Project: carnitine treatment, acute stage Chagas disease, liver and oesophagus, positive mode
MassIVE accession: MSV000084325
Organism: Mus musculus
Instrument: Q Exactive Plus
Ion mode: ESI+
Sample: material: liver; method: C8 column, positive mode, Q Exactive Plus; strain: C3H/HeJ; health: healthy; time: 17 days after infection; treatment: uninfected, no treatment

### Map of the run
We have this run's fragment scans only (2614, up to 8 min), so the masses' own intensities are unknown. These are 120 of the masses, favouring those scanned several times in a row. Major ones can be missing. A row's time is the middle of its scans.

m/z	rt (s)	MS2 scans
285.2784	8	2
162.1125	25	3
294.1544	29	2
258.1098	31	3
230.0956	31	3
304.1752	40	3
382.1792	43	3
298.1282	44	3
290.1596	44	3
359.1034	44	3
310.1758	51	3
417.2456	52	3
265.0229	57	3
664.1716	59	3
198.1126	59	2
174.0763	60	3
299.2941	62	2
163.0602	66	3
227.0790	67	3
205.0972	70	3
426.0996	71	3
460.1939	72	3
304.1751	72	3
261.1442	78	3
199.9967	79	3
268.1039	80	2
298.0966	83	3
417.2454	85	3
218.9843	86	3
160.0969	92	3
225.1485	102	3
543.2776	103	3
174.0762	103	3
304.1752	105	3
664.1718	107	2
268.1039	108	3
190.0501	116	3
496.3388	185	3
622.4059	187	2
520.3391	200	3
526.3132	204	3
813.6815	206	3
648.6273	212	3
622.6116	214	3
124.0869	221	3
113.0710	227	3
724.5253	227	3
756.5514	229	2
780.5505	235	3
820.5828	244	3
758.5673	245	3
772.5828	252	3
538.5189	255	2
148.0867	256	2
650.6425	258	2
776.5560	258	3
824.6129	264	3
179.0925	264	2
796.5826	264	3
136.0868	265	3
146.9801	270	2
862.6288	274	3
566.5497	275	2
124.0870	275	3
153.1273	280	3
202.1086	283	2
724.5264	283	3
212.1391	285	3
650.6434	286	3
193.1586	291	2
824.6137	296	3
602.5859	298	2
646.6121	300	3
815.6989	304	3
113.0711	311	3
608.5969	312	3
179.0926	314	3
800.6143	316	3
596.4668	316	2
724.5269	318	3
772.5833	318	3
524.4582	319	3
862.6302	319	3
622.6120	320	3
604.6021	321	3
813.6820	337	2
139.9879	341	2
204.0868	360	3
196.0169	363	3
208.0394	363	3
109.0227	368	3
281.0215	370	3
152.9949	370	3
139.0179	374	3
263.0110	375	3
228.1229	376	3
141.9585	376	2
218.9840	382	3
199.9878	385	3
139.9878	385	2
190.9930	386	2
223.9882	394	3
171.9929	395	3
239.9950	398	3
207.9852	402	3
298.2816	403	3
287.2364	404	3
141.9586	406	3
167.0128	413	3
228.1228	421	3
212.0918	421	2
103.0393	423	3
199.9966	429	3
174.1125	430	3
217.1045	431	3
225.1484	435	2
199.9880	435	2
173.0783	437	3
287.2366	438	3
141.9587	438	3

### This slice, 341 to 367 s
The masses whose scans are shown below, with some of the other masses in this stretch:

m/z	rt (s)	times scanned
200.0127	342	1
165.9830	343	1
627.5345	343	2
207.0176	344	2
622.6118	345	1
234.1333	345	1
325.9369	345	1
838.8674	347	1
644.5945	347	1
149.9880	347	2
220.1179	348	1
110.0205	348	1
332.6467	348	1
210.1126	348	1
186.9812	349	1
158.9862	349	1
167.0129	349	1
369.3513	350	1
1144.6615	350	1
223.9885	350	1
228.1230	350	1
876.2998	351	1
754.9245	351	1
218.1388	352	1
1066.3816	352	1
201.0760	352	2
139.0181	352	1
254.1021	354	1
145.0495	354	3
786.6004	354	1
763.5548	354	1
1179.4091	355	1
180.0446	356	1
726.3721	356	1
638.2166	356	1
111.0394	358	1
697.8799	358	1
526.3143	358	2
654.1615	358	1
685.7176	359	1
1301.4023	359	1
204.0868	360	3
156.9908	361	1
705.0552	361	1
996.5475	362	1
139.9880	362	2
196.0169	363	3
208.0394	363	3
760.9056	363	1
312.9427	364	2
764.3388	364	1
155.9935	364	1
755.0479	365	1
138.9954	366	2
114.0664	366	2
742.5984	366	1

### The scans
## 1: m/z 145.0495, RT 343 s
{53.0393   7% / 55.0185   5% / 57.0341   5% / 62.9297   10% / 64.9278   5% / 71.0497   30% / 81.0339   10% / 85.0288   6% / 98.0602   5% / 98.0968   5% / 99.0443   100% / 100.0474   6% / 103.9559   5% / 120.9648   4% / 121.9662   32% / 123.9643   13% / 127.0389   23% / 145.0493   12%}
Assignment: Composition C6H9O4+; not identified further. (p = 1.00).
Assigned peaks: m/z 145.0493 C6H9O4+ (precursor); m/z 127.0389 C6H7O3+; m/z 99.0443 C5H7O2+; m/z 85.0288 C4H5O2+; m/z 81.0339 C5H5O+; m/z 71.0497 C4H7O+; m/z 57.0341 C3H5O+; m/z 55.0185 C3H3O+; m/z 53.0393 C4H5+

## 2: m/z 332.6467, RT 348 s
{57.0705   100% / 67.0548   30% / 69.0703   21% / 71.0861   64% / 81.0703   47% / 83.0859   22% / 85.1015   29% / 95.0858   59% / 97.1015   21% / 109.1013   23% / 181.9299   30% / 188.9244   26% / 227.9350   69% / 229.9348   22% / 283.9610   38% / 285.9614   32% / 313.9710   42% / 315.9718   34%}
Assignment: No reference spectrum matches. No confident formula. Fragments with one fitting formula: 109.1013 C8H13+, 97.1015 C7H13+, 95.0858 C7H11+, 85.1015 C6H13+, 83.0859 C6H11+, 81.0703 C6H9+, 71.0861 C5H11+, 69.0703 C5H9+, 67.0548 C5H7+, 57.0705 C4H9+.

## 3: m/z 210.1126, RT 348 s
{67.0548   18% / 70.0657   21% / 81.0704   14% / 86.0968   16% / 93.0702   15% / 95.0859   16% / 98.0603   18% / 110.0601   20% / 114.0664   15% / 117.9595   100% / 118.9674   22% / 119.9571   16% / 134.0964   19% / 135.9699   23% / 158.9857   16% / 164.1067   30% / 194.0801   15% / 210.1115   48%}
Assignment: Best ion formula, uncertain: C11H16NO3+. (p = 0.50).
Assigned peaks: m/z 210.1115 C11H16NO3+ (precursor); m/z 164.1067 C10H14NO+; m/z 134.0964 C9H12N+; m/z 110.0601 C6H8NO+; m/z 98.0603 C5H8NO+; m/z 95.0859 C7H11+; m/z 93.0702 C7H9+; m/z 86.0968 C5H12N+; m/z 81.0704 C6H9+; m/z 70.0657 C4H8N+; m/z 67.0548 C5H7+

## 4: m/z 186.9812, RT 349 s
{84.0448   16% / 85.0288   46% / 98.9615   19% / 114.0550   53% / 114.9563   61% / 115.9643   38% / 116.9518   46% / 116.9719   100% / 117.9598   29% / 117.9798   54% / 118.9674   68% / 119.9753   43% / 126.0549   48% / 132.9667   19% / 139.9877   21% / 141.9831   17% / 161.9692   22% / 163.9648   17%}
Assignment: Reads as inorganic or metal-containing ion. (p = 0.65)

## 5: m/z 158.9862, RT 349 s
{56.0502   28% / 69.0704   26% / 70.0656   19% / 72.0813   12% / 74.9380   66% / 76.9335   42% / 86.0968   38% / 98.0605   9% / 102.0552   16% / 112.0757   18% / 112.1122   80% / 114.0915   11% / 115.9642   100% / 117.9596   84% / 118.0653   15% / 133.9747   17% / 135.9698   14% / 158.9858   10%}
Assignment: Reads as inorganic or metal-containing ion. A better scan would help confirm this. (p = 0.78)

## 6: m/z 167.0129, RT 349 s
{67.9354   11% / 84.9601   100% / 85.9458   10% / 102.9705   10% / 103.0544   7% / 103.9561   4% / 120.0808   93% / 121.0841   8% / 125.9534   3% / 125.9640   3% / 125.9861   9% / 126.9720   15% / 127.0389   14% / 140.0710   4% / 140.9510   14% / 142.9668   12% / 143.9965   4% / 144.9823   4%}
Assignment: Reads as inorganic or metal-containing ion. A better scan would help confirm this. (p = 0.78)

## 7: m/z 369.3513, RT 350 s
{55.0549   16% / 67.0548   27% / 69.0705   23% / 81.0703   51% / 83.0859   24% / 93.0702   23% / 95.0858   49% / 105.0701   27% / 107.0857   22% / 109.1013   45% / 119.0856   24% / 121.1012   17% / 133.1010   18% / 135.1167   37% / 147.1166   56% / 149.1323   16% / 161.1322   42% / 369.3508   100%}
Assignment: Composition C27H45+; not identified further. (p = 1.00). Class: Steroids and steroid derivatives.
Assigned peaks: m/z 369.3508 C27H45+ (precursor); m/z 161.1322 C12H17+; m/z 149.1323 C11H17+; m/z 147.1166 C11H15+; m/z 135.1167 C10H15+; m/z 133.1010 C10H13+; m/z 121.1012 C9H13+; m/z 119.0856 C9H11+; m/z 109.1013 C8H13+; m/z 107.0857 C8H11+; m/z 105.0701 C8H9+; m/z 95.0858 C7H11+; m/z 93.0702 C7H9+; m/z 83.0859 C6H11+; m/z 81.0703 C6H9+; m/z 69.0705 C5H9+; m/z 67.0548 C5H7+; m/z 55.0549 C4H7+

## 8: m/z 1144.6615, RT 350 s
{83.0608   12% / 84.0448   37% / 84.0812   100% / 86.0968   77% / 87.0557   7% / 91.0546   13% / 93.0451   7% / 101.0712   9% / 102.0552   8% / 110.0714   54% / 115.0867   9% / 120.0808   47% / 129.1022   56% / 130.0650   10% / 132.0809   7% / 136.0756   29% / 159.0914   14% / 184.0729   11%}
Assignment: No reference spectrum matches. No confident formula. Fragments with one fitting formula: 159.0914 C10H11N2+, 132.0809 C9H10N+, 130.0650 C9H8N+, 120.0808 C8H10N+, 115.0867 C5H11N2O+, 102.0552 C4H8NO2+, 101.0712 C4H9N2O+, 93.0451 C5H5N2+, 91.0546 C7H7+, 87.0557 C3H7N2O+, 86.0968 C5H12N+, 84.0812 C5H10N+, 84.0448 C4H6NO+, 83.0608 C4H7N2+.

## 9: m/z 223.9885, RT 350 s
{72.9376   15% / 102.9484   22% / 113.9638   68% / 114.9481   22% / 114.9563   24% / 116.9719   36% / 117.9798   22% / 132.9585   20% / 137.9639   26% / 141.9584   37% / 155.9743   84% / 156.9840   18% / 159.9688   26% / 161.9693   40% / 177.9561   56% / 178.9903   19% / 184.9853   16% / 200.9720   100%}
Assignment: Reads as inorganic or metal-containing ion. (p = 0.80)

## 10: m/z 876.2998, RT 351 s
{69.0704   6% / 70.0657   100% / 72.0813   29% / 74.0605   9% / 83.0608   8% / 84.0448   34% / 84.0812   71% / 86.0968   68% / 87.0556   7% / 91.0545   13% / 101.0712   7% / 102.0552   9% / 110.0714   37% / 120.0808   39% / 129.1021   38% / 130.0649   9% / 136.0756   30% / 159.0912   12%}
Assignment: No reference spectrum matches. No confident formula. Fragments with one fitting formula: 159.0912 C10H11N2+, 130.0649 C9H8N+, 120.0808 C8H10N+, 102.0552 C4H8NO2+, 101.0712 C4H9N2O+, 91.0545 C7H7+, 87.0556 C3H7N2O+, 86.0968 C5H12N+, 84.0812 C5H10N+, 84.0448 C4H6NO+, 83.0608 C4H7N2+, 74.0605 C3H8NO+, 72.0813 C4H10N+, 70.0657 C4H8N+, 69.0704 C5H9+.

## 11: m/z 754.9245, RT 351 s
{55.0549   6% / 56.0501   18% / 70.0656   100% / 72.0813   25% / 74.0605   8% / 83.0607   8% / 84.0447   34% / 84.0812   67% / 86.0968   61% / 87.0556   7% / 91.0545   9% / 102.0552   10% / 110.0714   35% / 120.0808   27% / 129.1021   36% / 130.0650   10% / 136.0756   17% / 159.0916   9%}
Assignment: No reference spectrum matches. No confident formula. Fragments with one fitting formula: 159.0916 C10H11N2+, 130.0650 C9H8N+, 120.0808 C8H10N+, 102.0552 C4H8NO2+, 91.0545 C7H7+, 87.0556 C3H7N2O+, 86.0968 C5H12N+, 84.0812 C5H10N+, 84.0447 C4H6NO+, 83.0607 C4H7N2+, 74.0605 C3H8NO+, 72.0813 C4H10N+, 70.0656 C4H8N+, 56.0501 C3H6N+, 55.0549 C4H7+.

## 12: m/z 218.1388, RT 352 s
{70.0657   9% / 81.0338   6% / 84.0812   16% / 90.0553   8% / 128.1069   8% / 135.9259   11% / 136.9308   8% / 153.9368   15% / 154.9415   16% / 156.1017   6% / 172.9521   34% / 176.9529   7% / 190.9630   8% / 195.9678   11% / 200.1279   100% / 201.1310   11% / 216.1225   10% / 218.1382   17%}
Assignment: Composition C10H20NO4+; not identified further. (p = 0.95).
Assigned peaks: m/z 218.1382 C10H20NO4+ (precursor); m/z 200.1279 C10H18NO3+; m/z 156.1017 C8H14NO2+; m/z 128.1069 C7H14NO+; m/z 90.0553 C3H8NO2+; m/z 84.0812 C5H10N+; m/z 81.0338 C5H5O+; m/z 70.0657 C4H8N+

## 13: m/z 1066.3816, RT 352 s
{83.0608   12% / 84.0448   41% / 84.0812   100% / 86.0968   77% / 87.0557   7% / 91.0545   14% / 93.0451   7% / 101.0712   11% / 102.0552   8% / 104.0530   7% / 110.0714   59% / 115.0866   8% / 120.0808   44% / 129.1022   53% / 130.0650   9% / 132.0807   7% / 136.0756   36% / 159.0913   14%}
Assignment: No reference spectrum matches. No confident formula. Fragments with one fitting formula: 159.0913 C10H11N2+, 132.0807 C9H10N+, 130.0650 C9H8N+, 120.0808 C8H10N+, 115.0866 C5H11N2O+, 102.0552 C4H8NO2+, 101.0712 C4H9N2O+, 93.0451 C5H5N2+, 91.0545 C7H7+, 87.0557 C3H7N2O+, 86.0968 C5H12N+, 84.0812 C5H10N+, 84.0448 C4H6NO+, 83.0608 C4H7N2+.

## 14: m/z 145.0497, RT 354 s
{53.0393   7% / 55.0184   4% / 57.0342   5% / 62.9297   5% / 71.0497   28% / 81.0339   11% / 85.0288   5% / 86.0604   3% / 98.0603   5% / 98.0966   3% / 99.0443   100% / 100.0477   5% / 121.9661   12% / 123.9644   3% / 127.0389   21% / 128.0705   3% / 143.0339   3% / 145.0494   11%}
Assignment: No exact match. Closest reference: adipic acid, O=C(O)CCCCC(=O)O ([M+H]+ 147.0652), shifted by -2.0157 (-H2). Ion C6H9O4+, neutral C6H8O4. The scaffold is a hypothesis.
Assigned peaks: m/z 145.0494 C6H9O4+ (precursor); m/z 127.0389 C6H7O3+; m/z 99.0443 C5H7O2+; m/z 85.0288 C4H5O2+; m/z 81.0339 C5H5O+; m/z 71.0497 C4H7O+; m/z 57.0342 C3H5O+; m/z 55.0184 C3H3O+; m/z 53.0393 C4H5+

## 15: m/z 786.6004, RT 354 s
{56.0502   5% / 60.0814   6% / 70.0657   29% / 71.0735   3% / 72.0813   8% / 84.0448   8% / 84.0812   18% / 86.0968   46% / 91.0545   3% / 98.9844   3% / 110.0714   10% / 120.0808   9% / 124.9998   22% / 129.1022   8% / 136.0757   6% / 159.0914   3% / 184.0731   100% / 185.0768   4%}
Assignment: phosphatidylcholine; PC 36:2; C44H84NO8P; [M+H]+.
Assigned peaks: m/z 184.0731 C5H15NO4P+; m/z 136.0757 C8H10NO+; m/z 124.9998 C2H6O4P+; m/z 120.0808 C8H10N+; m/z 86.0968 C5H12N+; m/z 84.0812 C5H10N+; m/z 84.0448 C4H6NO+; m/z 72.0813 C4H10N+; m/z 70.0657 C4H8N+; m/z 60.0814 C3H10N+; m/z 56.0502 C3H6N+

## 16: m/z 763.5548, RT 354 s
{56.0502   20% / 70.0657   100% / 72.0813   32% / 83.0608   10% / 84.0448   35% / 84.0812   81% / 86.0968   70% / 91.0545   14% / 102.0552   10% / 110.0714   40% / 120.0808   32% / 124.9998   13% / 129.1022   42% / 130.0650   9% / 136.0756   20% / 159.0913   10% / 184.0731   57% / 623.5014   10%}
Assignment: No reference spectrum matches. No confident formula. Fragments with one fitting formula: 159.0913 C10H11N2+, 130.0650 C9H8N+, 120.0808 C8H10N+, 102.0552 C4H8NO2+, 91.0545 C7H7+, 86.0968 C5H12N+, 84.0812 C5H10N+, 84.0448 C4H6NO+, 83.0608 C4H7N2+, 72.0813 C4H10N+, 70.0657 C4H8N+, 56.0502 C3H6N+.

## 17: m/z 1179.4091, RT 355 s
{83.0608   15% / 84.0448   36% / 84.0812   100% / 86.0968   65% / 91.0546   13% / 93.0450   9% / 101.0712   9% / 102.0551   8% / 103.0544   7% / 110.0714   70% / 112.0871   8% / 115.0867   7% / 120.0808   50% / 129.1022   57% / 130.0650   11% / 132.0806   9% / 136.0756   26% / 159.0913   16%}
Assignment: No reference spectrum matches. No confident formula. Fragments with one fitting formula: 159.0913 C10H11N2+, 132.0806 C9H10N+, 130.0650 C9H8N+, 120.0808 C8H10N+, 115.0867 C5H11N2O+, 103.0544 C8H7+, 102.0551 C4H8NO2+, 101.0712 C4H9N2O+, 93.0450 C5H5N2+, 91.0546 C7H7+, 86.0968 C5H12N+, 84.0812 C5H10N+, 84.0448 C4H6NO+, 83.0608 C4H7N2+.

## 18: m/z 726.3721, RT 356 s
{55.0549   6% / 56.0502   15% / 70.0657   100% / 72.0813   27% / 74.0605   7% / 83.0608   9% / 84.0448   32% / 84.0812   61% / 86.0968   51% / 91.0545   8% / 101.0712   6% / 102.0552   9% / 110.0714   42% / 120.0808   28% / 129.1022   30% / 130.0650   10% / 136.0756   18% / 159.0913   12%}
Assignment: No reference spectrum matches. No confident formula. Fragments with one fitting formula: 159.0913 C10H11N2+, 130.0650 C9H8N+, 120.0808 C8H10N+, 102.0552 C4H8NO2+, 101.0712 C4H9N2O+, 91.0545 C7H7+, 86.0968 C5H12N+, 84.0812 C5H10N+, 84.0448 C4H6NO+, 83.0608 C4H7N2+, 74.0605 C3H8NO+, 72.0813 C4H10N+, 70.0657 C4H8N+, 56.0502 C3H6N+, 55.0549 C4H7+.

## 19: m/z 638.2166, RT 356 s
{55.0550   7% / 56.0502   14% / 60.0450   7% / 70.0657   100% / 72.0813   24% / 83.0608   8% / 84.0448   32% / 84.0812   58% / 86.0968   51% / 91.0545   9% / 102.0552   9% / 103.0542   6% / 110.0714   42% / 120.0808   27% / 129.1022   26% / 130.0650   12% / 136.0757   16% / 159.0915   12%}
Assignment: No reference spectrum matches. No confident formula. Fragments with one fitting formula: 159.0915 C10H11N2+, 130.0650 C9H8N+, 120.0808 C8H10N+, 103.0542 C8H7+, 102.0552 C4H8NO2+, 91.0545 C7H7+, 86.0968 C5H12N+, 84.0812 C5H10N+, 84.0448 C4H6NO+, 83.0608 C4H7N2+, 72.0813 C4H10N+, 70.0657 C4H8N+, 60.0450 C2H6NO+, 56.0502 C3H6N+, 55.0550 C4H7+.

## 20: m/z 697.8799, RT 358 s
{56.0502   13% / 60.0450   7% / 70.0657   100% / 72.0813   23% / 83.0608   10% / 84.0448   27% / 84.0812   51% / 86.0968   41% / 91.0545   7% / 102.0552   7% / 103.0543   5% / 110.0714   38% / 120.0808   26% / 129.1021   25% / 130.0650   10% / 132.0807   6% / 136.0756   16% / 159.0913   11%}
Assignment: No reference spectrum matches. No confident formula. Fragments with one fitting formula: 159.0913 C10H11N2+, 132.0807 C9H10N+, 130.0650 C9H8N+, 120.0808 C8H10N+, 103.0543 C8H7+, 102.0552 C4H8NO2+, 91.0545 C7H7+, 86.0968 C5H12N+, 84.0812 C5H10N+, 84.0448 C4H6NO+, 83.0608 C4H7N2+, 72.0813 C4H10N+, 70.0657 C4H8N+, 60.0450 C2H6NO+, 56.0502 C3H6N+.

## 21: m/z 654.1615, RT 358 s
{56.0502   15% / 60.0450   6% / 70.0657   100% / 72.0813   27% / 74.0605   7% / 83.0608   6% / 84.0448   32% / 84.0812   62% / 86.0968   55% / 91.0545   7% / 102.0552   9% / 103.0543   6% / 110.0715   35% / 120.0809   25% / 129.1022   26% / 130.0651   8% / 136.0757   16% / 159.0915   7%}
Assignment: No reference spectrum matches. Tentative formulas, best first: C23H32N3O19+, score 0.08. Fragments with one fitting formula: 159.0915 C10H11N2+, 130.0651 C9H8N+, 120.0809 C8H10N+, 103.0543 C8H7+, 102.0552 C4H8NO2+, 91.0545 C7H7+, 86.0968 C5H12N+, 84.0812 C5H10N+, 84.0448 C4H6NO+, 83.0608 C4H7N2+, 74.0605 C3H8NO+, 72.0813 C4H10N+, 70.0657 C4H8N+, 60.0450 C2H6NO+, 56.0502 C3H6N+.

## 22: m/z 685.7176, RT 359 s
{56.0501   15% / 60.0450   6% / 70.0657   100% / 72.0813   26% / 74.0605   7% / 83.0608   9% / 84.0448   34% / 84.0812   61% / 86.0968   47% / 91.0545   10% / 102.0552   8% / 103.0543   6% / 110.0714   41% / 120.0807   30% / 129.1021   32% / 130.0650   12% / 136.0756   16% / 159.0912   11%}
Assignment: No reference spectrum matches. No confident formula. Fragments with one fitting formula: 159.0912 C10H11N2+, 130.0650 C9H8N+, 120.0807 C8H10N+, 103.0543 C8H7+, 102.0552 C4H8NO2+, 91.0545 C7H7+, 86.0968 C5H12N+, 84.0812 C5H10N+, 84.0448 C4H6NO+, 83.0608 C4H7N2+, 74.0605 C3H8NO+, 72.0813 C4H10N+, 70.0657 C4H8N+, 60.0450 C2H6NO+, 56.0501 C3H6N+.

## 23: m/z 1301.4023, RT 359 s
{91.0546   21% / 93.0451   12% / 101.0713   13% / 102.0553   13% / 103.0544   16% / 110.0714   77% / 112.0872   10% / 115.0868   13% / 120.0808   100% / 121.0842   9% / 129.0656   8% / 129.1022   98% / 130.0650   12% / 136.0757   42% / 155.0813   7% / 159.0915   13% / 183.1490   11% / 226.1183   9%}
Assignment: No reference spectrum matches. No confident formula. Fragments with one fitting formula: 159.0915 C10H11N2+, 130.0650 C9H8N+, 129.0656 C5H9N2O2+, 120.0808 C8H10N+, 115.0868 C5H11N2O+, 103.0544 C8H7+, 102.0553 C4H8NO2+, 101.0713 C4H9N2O+, 93.0451 C5H5N2+, 91.0546 C7H7+.

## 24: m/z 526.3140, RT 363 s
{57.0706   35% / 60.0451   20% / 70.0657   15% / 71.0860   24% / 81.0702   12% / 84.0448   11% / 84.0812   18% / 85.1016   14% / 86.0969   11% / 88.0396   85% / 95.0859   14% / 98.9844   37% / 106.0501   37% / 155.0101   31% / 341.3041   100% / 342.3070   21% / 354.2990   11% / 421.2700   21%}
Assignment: Lipid LPS 18:0 (C24H48NO9P, [M+H]+); chains and positions are not fixed. (p = 0.92).
Assigned peaks: m/z 421.2700 C21H42O6P+; m/z 354.2990 C21H40NO3+; m/z 341.3041 C21H41O3+; m/z 155.0101 C3H8O5P+; m/z 106.0501 C3H8NO3+; m/z 98.9844 H4O4P+; m/z 95.0859 C7H11+; m/z 88.0396 C3H6NO2+; m/z 86.0969 C5H12N+; m/z 85.1016 C6H13+; m/z 84.0812 C5H10N+; m/z 84.0448 C4H6NO+; m/z 81.0702 C6H9+; m/z 71.0860 C5H11+; m/z 70.0657 C4H8N+; m/z 60.0451 C2H6NO+; m/z 57.0706 C4H9+

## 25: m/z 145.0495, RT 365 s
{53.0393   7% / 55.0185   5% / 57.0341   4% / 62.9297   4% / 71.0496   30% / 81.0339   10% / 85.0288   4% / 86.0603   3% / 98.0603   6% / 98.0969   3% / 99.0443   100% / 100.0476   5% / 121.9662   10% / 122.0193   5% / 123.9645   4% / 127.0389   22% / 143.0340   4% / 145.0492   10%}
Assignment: Composition C6H9O4+; not identified further. (p = 1.00).
Assigned peaks: m/z 145.0492 C6H9O4+ (precursor); m/z 127.0389 C6H7O3+; m/z 99.0443 C5H7O2+; m/z 85.0288 C4H5O2+; m/z 81.0339 C5H5O+; m/z 71.0496 C4H7O+; m/z 55.0185 C3H3O+; m/z 53.0393 C4H5+

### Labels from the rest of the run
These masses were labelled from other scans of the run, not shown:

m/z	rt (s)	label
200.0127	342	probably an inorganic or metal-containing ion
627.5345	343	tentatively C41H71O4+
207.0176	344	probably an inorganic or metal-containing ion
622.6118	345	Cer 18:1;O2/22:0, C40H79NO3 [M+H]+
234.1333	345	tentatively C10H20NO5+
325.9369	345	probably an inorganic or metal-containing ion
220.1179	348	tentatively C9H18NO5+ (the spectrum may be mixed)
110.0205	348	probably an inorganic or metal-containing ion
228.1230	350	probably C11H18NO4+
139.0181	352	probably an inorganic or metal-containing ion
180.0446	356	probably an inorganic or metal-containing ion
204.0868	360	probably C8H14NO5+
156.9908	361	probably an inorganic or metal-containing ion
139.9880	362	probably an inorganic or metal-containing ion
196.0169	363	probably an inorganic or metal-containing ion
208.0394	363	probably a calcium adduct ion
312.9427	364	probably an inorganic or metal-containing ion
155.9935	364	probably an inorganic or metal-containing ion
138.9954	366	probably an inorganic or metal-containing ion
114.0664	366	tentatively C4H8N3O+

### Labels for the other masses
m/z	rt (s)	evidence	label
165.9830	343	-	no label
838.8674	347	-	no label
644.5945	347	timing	probably [M+Na]+ of the molecule that gives 622.6118 (Cer 18:1;O2/22:0)
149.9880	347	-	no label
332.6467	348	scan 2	no label
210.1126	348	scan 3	tentatively C11H16NO3+
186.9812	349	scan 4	probably an inorganic or metal-containing ion
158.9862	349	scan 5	probably an inorganic or metal-containing ion
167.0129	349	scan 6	probably an inorganic or metal-containing ion
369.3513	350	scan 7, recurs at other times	C27H45+ (perhaps background, or a peak's tail)
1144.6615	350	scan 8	no label
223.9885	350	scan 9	probably an inorganic or metal-containing ion
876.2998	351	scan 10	no label
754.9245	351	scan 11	no label
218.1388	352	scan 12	C10H20NO4+
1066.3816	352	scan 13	no label
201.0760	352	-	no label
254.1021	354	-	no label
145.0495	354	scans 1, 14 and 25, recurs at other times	probably C6H8O4 [M+H]+ (perhaps background, or a peak's tail)
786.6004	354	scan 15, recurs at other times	PC 36:2, C44H84NO8P [M+H]+ (perhaps background, or a peak's tail)
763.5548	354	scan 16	no label
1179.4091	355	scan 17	no label
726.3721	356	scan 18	no label
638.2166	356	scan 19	no label
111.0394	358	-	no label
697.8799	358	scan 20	no label
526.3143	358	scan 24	LPS 18:0, C24H48NO9P [M+H]+
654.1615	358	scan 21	no label
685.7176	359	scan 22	no label
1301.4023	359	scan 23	no label
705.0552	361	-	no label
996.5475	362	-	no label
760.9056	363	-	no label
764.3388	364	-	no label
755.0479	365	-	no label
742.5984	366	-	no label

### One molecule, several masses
- At 345 s, 2 masses probably come from one molecule, Cer 18:1;O2/22:0 (C40H79NO3): 622.6118 [M+H]+ and 644.5945 [M+Na]+.